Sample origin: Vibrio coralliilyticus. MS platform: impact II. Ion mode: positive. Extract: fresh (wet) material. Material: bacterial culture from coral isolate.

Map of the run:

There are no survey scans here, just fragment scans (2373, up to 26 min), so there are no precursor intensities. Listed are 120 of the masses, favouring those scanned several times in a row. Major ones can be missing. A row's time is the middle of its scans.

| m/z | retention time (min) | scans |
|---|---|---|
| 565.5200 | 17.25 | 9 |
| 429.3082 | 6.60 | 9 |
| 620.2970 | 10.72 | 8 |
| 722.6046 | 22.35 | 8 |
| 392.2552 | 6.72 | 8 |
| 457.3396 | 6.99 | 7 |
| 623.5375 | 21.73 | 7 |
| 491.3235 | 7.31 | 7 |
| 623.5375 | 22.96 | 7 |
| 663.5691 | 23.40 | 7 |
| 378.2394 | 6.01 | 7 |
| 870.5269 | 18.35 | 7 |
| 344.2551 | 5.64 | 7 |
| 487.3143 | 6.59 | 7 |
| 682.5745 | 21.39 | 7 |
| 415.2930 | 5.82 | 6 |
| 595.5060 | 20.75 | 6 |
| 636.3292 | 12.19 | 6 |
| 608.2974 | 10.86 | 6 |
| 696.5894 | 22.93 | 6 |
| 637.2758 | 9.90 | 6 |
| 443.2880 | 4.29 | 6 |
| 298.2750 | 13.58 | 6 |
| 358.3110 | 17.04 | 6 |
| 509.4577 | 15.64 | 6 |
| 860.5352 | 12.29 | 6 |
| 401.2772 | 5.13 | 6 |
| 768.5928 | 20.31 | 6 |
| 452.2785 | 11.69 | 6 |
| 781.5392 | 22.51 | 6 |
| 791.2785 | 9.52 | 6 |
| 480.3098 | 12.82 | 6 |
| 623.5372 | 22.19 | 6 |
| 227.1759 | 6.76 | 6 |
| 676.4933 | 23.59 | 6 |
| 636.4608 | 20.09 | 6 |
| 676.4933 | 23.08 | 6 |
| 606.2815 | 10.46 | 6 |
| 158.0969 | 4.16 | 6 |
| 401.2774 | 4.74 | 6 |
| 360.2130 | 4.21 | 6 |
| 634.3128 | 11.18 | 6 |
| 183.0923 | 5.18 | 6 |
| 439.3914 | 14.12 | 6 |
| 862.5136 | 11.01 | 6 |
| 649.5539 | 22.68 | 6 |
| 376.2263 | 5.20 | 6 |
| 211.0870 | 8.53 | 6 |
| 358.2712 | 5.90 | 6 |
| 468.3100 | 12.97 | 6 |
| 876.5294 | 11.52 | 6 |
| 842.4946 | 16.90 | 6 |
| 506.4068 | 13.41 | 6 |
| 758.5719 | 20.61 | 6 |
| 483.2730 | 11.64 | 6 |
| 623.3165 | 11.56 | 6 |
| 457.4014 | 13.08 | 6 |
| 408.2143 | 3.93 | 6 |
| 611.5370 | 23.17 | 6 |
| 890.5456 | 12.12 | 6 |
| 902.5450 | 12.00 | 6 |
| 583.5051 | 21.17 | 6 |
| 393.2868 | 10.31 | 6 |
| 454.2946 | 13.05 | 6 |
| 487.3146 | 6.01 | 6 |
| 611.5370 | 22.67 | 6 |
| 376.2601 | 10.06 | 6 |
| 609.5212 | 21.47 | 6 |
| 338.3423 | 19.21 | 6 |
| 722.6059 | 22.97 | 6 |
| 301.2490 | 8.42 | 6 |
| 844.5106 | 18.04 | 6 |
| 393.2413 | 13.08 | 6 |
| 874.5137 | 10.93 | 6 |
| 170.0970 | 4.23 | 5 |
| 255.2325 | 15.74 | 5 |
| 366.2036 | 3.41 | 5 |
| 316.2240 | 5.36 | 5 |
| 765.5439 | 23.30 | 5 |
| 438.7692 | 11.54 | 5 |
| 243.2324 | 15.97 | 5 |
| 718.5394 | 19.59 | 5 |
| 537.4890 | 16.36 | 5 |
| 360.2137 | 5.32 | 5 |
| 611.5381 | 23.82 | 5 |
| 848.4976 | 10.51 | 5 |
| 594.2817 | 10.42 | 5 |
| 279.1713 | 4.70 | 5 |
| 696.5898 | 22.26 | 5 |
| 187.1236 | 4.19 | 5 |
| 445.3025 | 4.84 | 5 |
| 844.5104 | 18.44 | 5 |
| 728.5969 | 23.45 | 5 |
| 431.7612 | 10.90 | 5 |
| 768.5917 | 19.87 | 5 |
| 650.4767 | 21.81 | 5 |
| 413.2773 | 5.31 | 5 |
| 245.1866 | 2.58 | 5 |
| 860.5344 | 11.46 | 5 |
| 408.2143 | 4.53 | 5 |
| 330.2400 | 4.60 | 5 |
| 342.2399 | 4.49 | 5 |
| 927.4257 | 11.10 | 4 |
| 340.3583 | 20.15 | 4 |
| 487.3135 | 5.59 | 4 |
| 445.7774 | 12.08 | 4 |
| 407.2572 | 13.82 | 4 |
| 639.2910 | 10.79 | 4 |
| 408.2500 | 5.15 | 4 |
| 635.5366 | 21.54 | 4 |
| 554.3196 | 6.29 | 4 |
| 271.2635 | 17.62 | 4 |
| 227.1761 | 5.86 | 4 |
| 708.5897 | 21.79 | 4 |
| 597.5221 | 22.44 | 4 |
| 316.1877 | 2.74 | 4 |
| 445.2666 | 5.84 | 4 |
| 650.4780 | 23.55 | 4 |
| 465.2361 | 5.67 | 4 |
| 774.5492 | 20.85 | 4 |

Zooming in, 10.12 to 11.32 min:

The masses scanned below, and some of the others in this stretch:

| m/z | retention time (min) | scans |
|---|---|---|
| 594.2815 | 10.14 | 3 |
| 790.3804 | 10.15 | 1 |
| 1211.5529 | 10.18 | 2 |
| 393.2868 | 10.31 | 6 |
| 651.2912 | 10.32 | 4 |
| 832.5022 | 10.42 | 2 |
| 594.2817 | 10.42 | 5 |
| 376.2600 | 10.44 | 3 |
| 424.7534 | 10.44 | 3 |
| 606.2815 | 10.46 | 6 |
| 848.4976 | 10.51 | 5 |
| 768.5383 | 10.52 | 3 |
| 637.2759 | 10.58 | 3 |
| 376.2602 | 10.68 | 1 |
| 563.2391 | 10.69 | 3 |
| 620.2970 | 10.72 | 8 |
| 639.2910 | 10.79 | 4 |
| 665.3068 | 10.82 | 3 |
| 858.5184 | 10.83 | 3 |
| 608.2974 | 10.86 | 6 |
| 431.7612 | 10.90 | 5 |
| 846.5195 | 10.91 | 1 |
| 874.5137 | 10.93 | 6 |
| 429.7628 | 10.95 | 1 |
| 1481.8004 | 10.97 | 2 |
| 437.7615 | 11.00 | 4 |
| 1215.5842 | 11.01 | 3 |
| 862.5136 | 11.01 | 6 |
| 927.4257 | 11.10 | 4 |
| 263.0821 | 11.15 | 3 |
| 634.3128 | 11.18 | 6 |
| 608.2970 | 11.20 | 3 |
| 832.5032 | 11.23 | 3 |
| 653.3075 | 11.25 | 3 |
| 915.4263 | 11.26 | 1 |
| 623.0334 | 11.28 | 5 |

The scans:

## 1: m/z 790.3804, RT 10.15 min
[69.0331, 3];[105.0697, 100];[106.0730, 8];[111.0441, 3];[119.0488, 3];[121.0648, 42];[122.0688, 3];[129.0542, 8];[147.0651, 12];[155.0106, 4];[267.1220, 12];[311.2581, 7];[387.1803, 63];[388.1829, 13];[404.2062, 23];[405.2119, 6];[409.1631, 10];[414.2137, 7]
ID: Low-mass fragments fit 147.0651 C6H11O4+, 129.0542 C6H9O3+, 121.0648 C8H9O+, 105.0697 C8H9+.

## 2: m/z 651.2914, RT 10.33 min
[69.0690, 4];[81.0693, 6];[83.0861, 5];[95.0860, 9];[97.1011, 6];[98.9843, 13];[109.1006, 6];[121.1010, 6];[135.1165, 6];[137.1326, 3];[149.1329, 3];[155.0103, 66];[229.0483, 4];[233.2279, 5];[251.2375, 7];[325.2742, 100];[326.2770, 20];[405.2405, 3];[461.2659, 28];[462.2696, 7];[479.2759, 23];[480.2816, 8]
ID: Ion C26H53O14P2+, likely [M+H]+ of C26H52O14P2; structure open. (p = 0.83).
Peak assignments:
  479.2759 C23H44O8P+
  461.2659 C23H42O7P+
  325.2742 C20H37O3+
  251.2375 C17H31O+
  155.0103 C3H8O5P+
  135.1165 C10H15+
  121.1010 C9H13+
  109.1006 C8H13+
  98.9843 H4O4P+
  97.1011 C7H13+
  95.0860 C7H11+
  83.0861 C6H11+
  81.0693 C6H9+
Ranked candidates for C26H52O14P2 [M+H]+:
  CCCCCCCC=CCCCCCCCC(=O)OCC(O)COP(=O)(O)OCC(O)COP(=O)(O)OCC(O)CO (in silico) (0.19)
  other (0.81)

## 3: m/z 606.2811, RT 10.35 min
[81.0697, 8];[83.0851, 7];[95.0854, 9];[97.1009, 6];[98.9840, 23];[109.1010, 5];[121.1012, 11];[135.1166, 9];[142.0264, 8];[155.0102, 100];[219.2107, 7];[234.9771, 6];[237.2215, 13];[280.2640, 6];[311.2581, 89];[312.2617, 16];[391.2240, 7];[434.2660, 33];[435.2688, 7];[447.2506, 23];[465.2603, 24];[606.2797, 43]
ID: Losses from the precursor: C2H8NO4P to 465.2603. Low-mass fragments fit 135.1166 C10H15+, 121.1012 C9H13+, 109.1010 C8H13+, 97.1009 C7H13+, 95.0854 C7H11+, 83.0851 C6H11+, 81.0697 C6H9+.

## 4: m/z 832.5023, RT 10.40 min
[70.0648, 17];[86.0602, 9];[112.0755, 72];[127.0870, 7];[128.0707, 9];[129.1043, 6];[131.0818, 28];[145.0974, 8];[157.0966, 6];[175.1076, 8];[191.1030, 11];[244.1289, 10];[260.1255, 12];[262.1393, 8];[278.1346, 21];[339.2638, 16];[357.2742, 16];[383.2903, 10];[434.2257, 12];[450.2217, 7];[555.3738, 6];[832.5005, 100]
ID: Tentatively CCCCCCCCCCCCCC(=O)NC(CCCN(O)C(C)=O)C(=O)NC(CCCN(O)C(C)=O)C(=O)NC(CO)C(=O)NC(CCCN(O)C(C)=O)C(=O)O or a related isomer (C38H69N7O13, [M+H]+). (p = 0.55).
Peak assignments:
  832.5005 C38H70N7O13+ precursor
  357.2742 C19H37N2O4+
  339.2638 C19H35N2O3+
  262.1393 C10H20N3O5+
  260.1255 C11H14N7O+
  244.1289 C10H18N3O4+
  175.1076 C7H15N2O3+
  157.0966 C7H13N2O2+
  145.0974 C6H13N2O2+
  131.0818 C5H11N2O2+
  128.0707 C6H10NO2+
  127.0870 C6H11N2O+
  112.0755 C6H10NO+
  86.0602 C4H8NO+
  70.0648 C4H8N+

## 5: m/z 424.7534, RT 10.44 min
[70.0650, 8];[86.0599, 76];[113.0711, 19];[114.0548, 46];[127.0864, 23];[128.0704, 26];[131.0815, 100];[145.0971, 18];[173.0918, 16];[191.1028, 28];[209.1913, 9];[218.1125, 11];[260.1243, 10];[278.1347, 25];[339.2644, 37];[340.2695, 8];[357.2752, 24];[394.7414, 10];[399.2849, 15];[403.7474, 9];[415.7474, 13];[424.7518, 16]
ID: Low-mass fragments fit 173.0918 C7H13N2O3+, 145.0971 C6H13N2O2+, 131.0815 C5H11N2O2+, 128.0704 C6H10NO2+, 127.0864 C6H11N2O+, 114.0548 C5H8NO2+, 113.0711 C5H9N2O+, 86.0599 C4H8NO+, 70.0650 C4H8N+.

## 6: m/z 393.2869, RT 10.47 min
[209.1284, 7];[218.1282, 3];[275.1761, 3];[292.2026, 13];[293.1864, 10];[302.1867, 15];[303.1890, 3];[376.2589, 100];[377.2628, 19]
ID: The ion is C21H37N4O3+. (p = 0.97).
Peak assignments:
  376.2589 C21H34N3O3+ (loss of NH3)
  302.1867 C19H26O3+•
  293.1864 C16H25N2O3+
  292.2026 C16H26N3O2+
  209.1284 C11H17N2O2+

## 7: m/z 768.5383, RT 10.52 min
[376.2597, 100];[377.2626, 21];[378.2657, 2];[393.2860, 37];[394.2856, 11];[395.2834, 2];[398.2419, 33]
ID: [2M+NH4]+ of C21H33N3O3; best candidate, uncertain: CC(C)(C)C(=O)Nc1cc(NC(=O)C(C)(C)C)cc(NC(=O)C(C)(C)C)c1. Another ion of the same compound would help confirm this. (p = 0.54).
Peak assignments:
  394.2856 C25H36N3O+
  393.2860 C21H37N4O3+
  376.2597 C21H34N3O3+

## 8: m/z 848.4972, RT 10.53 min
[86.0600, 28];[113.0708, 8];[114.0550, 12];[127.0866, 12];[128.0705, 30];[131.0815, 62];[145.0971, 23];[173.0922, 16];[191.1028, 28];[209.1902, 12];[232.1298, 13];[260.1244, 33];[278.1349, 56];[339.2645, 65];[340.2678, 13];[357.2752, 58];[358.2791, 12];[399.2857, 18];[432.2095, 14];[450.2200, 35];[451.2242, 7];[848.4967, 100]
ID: Ion C38H70N7O14+, likely [M+H]+ of C38H69N7O14; structure open. (p = 0.90).
Peak assignments:
  848.4967 C38H70N7O14+ precursor
  432.2095 C17H30N5O8+
  339.2645 C19H35N2O3+
  209.1902 C14H25O+
  173.0922 C7H13N2O3+
  145.0971 C6H13N2O2+
  131.0815 C5H11N2O2+
  128.0705 C6H10NO2+
  127.0866 C6H11N2O+
  114.0550 C5H8NO2+
  113.0708 C5H9N2O+
  86.0600 C4H8NO+
Ranked candidates for C38H69N7O14 [M+H]+:
  CCCCCCCCCCCC(O)CC(=O)NC(CCCN(O)C(C)=O)C(=O)NC(CCCN(O)C(C)=O)C(=O)NC(CO)C(=O)NC(CCCN(O)C(C)=O)C(=O)O (in silico) (0.20)
  other (0.80)

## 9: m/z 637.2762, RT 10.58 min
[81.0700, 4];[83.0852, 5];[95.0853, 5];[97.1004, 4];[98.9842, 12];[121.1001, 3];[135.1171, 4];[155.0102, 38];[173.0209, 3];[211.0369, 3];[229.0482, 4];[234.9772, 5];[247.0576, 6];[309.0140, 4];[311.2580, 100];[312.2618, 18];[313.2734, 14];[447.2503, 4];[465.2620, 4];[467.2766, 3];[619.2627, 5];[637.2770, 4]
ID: Low-mass fragments fit 95.0853 C7H11+, 83.0852 C6H11+.

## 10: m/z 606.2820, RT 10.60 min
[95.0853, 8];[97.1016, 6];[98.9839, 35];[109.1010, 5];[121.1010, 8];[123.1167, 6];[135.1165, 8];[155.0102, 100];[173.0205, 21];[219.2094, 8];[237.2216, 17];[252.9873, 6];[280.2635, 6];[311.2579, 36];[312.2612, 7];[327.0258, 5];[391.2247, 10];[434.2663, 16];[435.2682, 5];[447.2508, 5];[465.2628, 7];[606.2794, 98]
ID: Low-mass fragments fit 135.1165 C10H15+, 123.1167 C9H15+, 121.1010 C9H13+, 109.1010 C8H13+, 97.1016 C7H13+, 95.0853 C7H11+.

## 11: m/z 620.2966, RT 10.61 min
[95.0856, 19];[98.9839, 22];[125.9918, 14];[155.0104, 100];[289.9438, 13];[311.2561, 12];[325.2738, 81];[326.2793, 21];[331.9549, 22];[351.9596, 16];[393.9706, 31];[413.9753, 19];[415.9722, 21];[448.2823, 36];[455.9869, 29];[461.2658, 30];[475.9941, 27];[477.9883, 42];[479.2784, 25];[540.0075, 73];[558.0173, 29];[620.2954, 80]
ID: Low-mass fragments fit 95.0856 C7H11+.

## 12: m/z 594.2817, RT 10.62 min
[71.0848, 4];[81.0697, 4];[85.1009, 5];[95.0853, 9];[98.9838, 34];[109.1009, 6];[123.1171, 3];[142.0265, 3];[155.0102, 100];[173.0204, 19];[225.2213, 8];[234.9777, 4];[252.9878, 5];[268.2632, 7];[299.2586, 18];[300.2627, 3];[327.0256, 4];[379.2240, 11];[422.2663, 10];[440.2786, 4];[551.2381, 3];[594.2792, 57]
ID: Low-mass fragments fit 109.1009 C8H13+, 95.0853 C7H11+, 85.1009 C6H13+.

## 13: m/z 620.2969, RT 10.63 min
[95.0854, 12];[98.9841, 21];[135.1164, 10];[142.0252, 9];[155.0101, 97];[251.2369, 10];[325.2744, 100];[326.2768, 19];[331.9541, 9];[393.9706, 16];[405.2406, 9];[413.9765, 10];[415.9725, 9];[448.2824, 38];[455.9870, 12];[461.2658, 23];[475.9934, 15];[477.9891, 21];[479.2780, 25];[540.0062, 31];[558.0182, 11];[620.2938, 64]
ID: Low-mass fragments fit 135.1164 C10H15+, 95.0854 C7H11+.

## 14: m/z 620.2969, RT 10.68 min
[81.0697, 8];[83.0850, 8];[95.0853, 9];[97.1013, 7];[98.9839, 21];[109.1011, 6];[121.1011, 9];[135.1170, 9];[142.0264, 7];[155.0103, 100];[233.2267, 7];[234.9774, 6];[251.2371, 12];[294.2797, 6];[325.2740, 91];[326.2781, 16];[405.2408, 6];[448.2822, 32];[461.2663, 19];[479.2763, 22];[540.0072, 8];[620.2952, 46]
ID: Losses from the precursor: C2H8NO4P to 479.2763. Low-mass fragments fit 135.1170 C10H15+, 121.1011 C9H13+, 109.1011 C8H13+, 97.1013 C7H13+, 95.0853 C7H11+, 83.0850 C6H11+, 81.0697 C6H9+.

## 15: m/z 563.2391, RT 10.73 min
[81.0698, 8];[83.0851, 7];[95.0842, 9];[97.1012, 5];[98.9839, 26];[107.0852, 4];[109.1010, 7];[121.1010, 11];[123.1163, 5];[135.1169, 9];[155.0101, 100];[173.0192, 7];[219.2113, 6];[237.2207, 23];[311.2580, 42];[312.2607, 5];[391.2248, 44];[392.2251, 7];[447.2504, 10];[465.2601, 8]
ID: Low-mass fragments fit 135.1169 C10H15+, 121.1010 C9H13+, 109.1010 C8H13+, 97.1012 C7H13+, 83.0851 C6H11+, 81.0698 C6H9+.

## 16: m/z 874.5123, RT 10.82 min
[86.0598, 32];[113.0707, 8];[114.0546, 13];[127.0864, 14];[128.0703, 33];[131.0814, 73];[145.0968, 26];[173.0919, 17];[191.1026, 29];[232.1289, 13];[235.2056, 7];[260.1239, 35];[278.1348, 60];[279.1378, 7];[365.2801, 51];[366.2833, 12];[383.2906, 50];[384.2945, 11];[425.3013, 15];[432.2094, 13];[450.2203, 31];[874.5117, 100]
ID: Best ion formula, uncertain: C40H72N7O14+. (p = 0.59).
Peak assignments:
  874.5117 C40H72N7O14+ precursor
  432.2094 C17H30N5O8+
  365.2801 C21H37N2O3+
  260.1239 C10H18N3O5+
  235.2056 C16H27O+
  232.1289 C9H18N3O4+
  191.1026 C7H15N2O4+
  173.0919 C7H13N2O3+
  145.0968 C6H13N2O2+
  131.0814 C5H11N2O2+
  128.0703 C6H10NO2+
  127.0864 C6H11N2O+
  114.0546 C5H8NO2+
  113.0707 C5H9N2O+
  86.0598 C4H8NO+
Ranked candidates for C40H71N7O14 [M+H]+:
  CCCCCCC=CCCCCCC(O)CC(=O)NC(CCCN(O)C(C)=O)C(=O)NC(CCCN(O)C(C)=O)C(=O)NC(CO)C(=O)NC(CCCN(O)C(C)=O)C(=O)O (in silico) (0.12)
  other (0.88)

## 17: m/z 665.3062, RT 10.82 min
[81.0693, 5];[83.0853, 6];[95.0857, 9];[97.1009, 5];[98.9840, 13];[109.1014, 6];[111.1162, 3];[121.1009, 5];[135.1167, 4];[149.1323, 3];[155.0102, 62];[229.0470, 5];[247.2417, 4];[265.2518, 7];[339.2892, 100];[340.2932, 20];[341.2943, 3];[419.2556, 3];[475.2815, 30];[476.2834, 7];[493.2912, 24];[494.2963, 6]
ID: Tentative formulas, best first: C34H46N2NaO10+, score 0.16. Low-mass fragments fit 109.1014 C8H13+, 97.1009 C7H13+, 95.0857 C7H11+, 83.0853 C6H11+, 81.0693 C6H9+.

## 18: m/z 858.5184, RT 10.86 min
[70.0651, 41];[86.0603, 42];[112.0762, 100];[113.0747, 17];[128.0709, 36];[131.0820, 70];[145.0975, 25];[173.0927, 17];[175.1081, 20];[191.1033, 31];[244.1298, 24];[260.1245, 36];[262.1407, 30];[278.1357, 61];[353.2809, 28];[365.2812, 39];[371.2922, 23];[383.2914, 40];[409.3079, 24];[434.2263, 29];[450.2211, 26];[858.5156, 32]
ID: Best ion formula, uncertain: C40H72N7O13+. (p = 0.54).
Peak assignments:
  858.5156 C40H72N7O13+ precursor
  450.2211 C34H28N+
  409.3079 C24H37N6+
  371.2922 C21H35N6+
  365.2812 C24H35N3+•
  353.2809 C20H37N2O3+
  278.1357 C11H16N7O2+
  262.1407 C11H16N7O+
  175.1081 C7H15N2O3+
  173.0927 C7H13N2O3+
  145.0975 C6H13N2O2+
  131.0820 C5H11N2O2+
  128.0709 C6H10NO2+
  112.0762 C6H10NO+
  86.0603 C4H8NO+
  70.0651 C4H8N+

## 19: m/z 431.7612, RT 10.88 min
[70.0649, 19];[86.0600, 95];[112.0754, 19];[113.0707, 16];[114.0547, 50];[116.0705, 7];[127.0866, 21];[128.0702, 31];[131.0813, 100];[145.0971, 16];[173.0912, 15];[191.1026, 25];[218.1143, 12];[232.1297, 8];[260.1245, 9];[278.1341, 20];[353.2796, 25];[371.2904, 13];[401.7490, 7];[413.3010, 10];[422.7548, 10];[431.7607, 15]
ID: Low-mass fragments fit 145.0971 C6H13N2O2+, 131.0813 C5H11N2O2+, 128.0702 C6H10NO2+, 127.0866 C6H11N2O+, 116.0705 C5H10NO2+, 114.0547 C5H8NO2+, 113.0707 C5H9N2O+, 112.0754 C6H10NO+, 86.0600 C4H8NO+, 70.0649 C4H8N+. Possible markers: 70.0649 (proline immonium).

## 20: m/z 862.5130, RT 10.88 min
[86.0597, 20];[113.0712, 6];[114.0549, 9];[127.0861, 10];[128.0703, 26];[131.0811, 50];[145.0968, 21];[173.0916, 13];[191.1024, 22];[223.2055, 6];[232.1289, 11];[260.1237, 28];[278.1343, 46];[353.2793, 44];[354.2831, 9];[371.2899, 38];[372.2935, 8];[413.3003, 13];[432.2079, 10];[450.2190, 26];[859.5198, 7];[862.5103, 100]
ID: Ion C39H72N7O14+, likely [M+H]+ of C39H71N7O14; structure open. (p = 0.82).
Peak assignments:
  862.5103 C39H72N7O14+ precursor
  413.3003 C22H41N2O5+
  353.2793 C20H37N2O3+
  278.1343 C10H20N3O6+
  260.1237 C10H18N3O5+
  232.1289 C9H18N3O4+
  223.2055 C15H27O+
  191.1024 C7H15N2O4+
  173.0916 C7H13N2O3+
  145.0968 C6H13N2O2+
  131.0811 C5H11N2O2+
  128.0703 C6H10NO2+
  127.0861 C6H11N2O+
  114.0549 C5H8NO2+
  113.0712 C5H9N2O+
  86.0597 C4H8NO+
Ranked candidates for C39H71N7O14 [M+H]+:
  CCCCCCCCCCCCC(O)CC(=O)NC(CCCN(O)C(C)=O)C(=O)NC(CCCN(O)C(C)=O)C(=O)NC(CO)C(=O)NC(CCCN(O)C(C)=O)C(=O)O (in silico) (0.15)
  other (0.85)

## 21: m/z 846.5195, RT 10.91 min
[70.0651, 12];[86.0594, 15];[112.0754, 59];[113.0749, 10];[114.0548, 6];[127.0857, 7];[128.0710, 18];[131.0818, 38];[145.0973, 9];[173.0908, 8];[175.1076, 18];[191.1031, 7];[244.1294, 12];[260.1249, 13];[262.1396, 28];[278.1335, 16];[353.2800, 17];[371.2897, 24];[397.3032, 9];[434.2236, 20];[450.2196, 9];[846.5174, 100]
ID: Best ion formula, uncertain: C39H72N7O13+. (p = 0.65).
Peak assignments:
  846.5174 C39H72N7O13+ precursor
  397.3032 C17H41N4O6+
  371.2897 C20H39N2O4+
  353.2800 C20H37N2O3+
  262.1396 C10H20N3O5+
  175.1076 C7H15N2O3+
  145.0973 C6H13N2O2+
  131.0818 C5H11N2O2+
  128.0710 C6H10NO2+
  127.0857 C6H11N2O+
  114.0548 C5H8NO2+
  112.0754 C6H10NO+
  86.0594 C4H8NO+
  70.0651 C4H8N+

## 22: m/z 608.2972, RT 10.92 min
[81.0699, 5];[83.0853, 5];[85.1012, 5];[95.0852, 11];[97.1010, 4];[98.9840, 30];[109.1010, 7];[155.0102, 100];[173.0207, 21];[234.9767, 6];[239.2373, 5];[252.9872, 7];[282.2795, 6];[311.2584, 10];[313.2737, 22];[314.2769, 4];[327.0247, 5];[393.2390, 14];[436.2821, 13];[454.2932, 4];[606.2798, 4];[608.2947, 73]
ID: Tentative formulas, best first: C24H52NO12P2+, score 0.56; C29H48NNaO9P+, score 0.12. Top candidate: [M+H]+ of C24H51NO12P2. Assuming C24H52NO12P2+: peaks explained: 454.2932 C21H45NO7P+, 436.2821 C21H43NO6P+, 393.2390 C19H38O6P+, 327.0247 C6H17O11P2+, 313.2737 C19H37O3+, 311.2584 C19H35O3+, 282.2795 C18H36NO+, 252.9872 C3H11O9P2+, 239.2373 C16H31O+, 234.9767 C3H9O8P2+, 173.0207 C3H10O6P+, 155.0102 C3H8O5P+, 109.1010 C8H13+, 98.9840 H4O4P+, 95.0852 C7H11+, 85.1012 C6H13+, 83.0853 C6H11+, 81.0699 C6H9+.

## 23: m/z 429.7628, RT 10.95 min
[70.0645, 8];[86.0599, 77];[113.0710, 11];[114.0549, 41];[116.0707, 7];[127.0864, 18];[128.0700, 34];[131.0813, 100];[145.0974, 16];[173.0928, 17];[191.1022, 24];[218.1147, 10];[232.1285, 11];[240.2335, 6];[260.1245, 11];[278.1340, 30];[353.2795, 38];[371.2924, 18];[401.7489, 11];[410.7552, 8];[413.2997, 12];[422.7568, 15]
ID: Low-mass fragments fit 145.0974 C6H13N2O2+, 131.0813 C5H11N2O2+, 127.0864 C6H11N2O+, 116.0707 C5H10NO2+, 114.0549 C5H8NO2+, 113.0710 C5H9N2O+, 86.0599 C4H8NO+, 70.0645 C4H8N+.

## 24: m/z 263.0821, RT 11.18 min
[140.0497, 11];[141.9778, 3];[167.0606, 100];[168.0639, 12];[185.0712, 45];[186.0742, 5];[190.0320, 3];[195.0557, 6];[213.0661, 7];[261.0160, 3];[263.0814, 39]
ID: The ion is C16H11N2O2+. (p = 1.00).
Peak assignments:
  263.0814 C16H11N2O2+ precursor
  213.0661 C12H9N2O2+ (loss of C4H2)
  195.0557 C12H7N2O+ (loss of C4H4O)
  167.0606 C11H7N2+ (loss of C5H4O2)
  140.0497 C10H6N+

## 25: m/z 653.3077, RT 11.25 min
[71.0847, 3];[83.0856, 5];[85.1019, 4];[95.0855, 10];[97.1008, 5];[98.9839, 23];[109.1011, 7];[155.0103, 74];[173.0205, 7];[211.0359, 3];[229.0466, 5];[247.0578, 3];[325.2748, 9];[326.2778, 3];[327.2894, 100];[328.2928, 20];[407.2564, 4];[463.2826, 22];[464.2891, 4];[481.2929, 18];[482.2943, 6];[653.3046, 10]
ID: Low-mass fragments fit 109.1011 C8H13+, 95.0855 C7H11+.

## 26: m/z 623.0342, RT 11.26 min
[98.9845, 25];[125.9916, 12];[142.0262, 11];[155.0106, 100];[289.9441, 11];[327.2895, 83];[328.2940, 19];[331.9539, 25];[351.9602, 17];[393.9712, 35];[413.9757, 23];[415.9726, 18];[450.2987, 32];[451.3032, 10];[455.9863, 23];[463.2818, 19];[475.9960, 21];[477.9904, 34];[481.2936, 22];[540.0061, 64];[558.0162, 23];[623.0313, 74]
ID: Unassigned.

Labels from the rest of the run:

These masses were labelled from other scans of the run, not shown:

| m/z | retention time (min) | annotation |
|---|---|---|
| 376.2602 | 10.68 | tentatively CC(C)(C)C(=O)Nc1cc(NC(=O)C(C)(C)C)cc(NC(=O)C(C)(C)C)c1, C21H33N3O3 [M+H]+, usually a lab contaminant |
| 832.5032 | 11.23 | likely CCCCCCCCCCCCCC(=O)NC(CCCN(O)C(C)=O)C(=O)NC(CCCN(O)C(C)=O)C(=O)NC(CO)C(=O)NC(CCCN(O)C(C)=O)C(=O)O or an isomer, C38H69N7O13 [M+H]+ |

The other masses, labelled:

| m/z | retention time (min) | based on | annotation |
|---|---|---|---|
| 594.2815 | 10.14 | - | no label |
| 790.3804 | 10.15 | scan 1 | no label |
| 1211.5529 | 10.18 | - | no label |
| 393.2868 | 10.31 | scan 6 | C21H37N4O3+ |
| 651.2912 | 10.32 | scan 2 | probably C26H52O14P2 [M+H]+ |
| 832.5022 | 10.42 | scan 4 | tentatively CCCCCCCCCCCCCC(=O)NC(CCCN(O)C(C)=O)C(=O)NC(CCCN(O)C(C)=O)C(=O)NC(CO)C(=O)NC(CCCN(O)C(C)=O)C(=O)O or an isomer, C38H69N7O13 [M+H]+ |
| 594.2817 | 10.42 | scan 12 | no label |
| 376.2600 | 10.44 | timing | probably [M+H]+ of the molecule that gives 768.5383 (C21H33N3O3), usually a lab contaminant |
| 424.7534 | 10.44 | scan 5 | no label |
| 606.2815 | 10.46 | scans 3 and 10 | no label |
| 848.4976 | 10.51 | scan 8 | probably C38H69N7O14 [M+H]+ |
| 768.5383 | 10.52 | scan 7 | tentatively CC(C)(C)C(=O)Nc1cc(NC(=O)C(C)(C)C)cc(NC(=O)C(C)(C)C)c1, C21H33N3O3 [2M+NH4]+, usually a lab contaminant |
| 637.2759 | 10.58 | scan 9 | no label |
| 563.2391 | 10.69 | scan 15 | no label |
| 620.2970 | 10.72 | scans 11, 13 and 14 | no label |
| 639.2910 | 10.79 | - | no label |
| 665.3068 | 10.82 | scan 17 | no label |
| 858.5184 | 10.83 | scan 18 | tentatively C40H72N7O13+ |
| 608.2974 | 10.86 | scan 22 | no label |
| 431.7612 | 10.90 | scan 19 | no label |
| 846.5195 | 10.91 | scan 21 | tentatively C39H72N7O13+ |
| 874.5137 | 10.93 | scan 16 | tentatively C40H72N7O14+ |
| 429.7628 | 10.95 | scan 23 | no label |
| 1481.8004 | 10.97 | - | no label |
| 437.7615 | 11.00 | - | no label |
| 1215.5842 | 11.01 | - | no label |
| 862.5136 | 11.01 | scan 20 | probably C39H71N7O14 [M+H]+ |
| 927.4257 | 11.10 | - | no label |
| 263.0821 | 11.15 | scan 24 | C16H11N2O2+ |
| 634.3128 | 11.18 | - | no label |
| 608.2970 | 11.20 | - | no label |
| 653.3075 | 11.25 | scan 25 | no label |
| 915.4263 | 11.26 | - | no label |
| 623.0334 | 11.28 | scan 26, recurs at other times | no label (perhaps background, or a peak's tail) |

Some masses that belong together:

- At 10.52 min, 2 masses probably come from one molecule, tentatively CC(C)(C)C(=O)Nc1cc(NC(=O)C(C)(C)C)cc(NC(=O)C(C)(C)C)c1 (C21H33N3O3), usually a lab contaminant: 768.5383 [2M+NH4]+ and 376.2600 [M+H]+.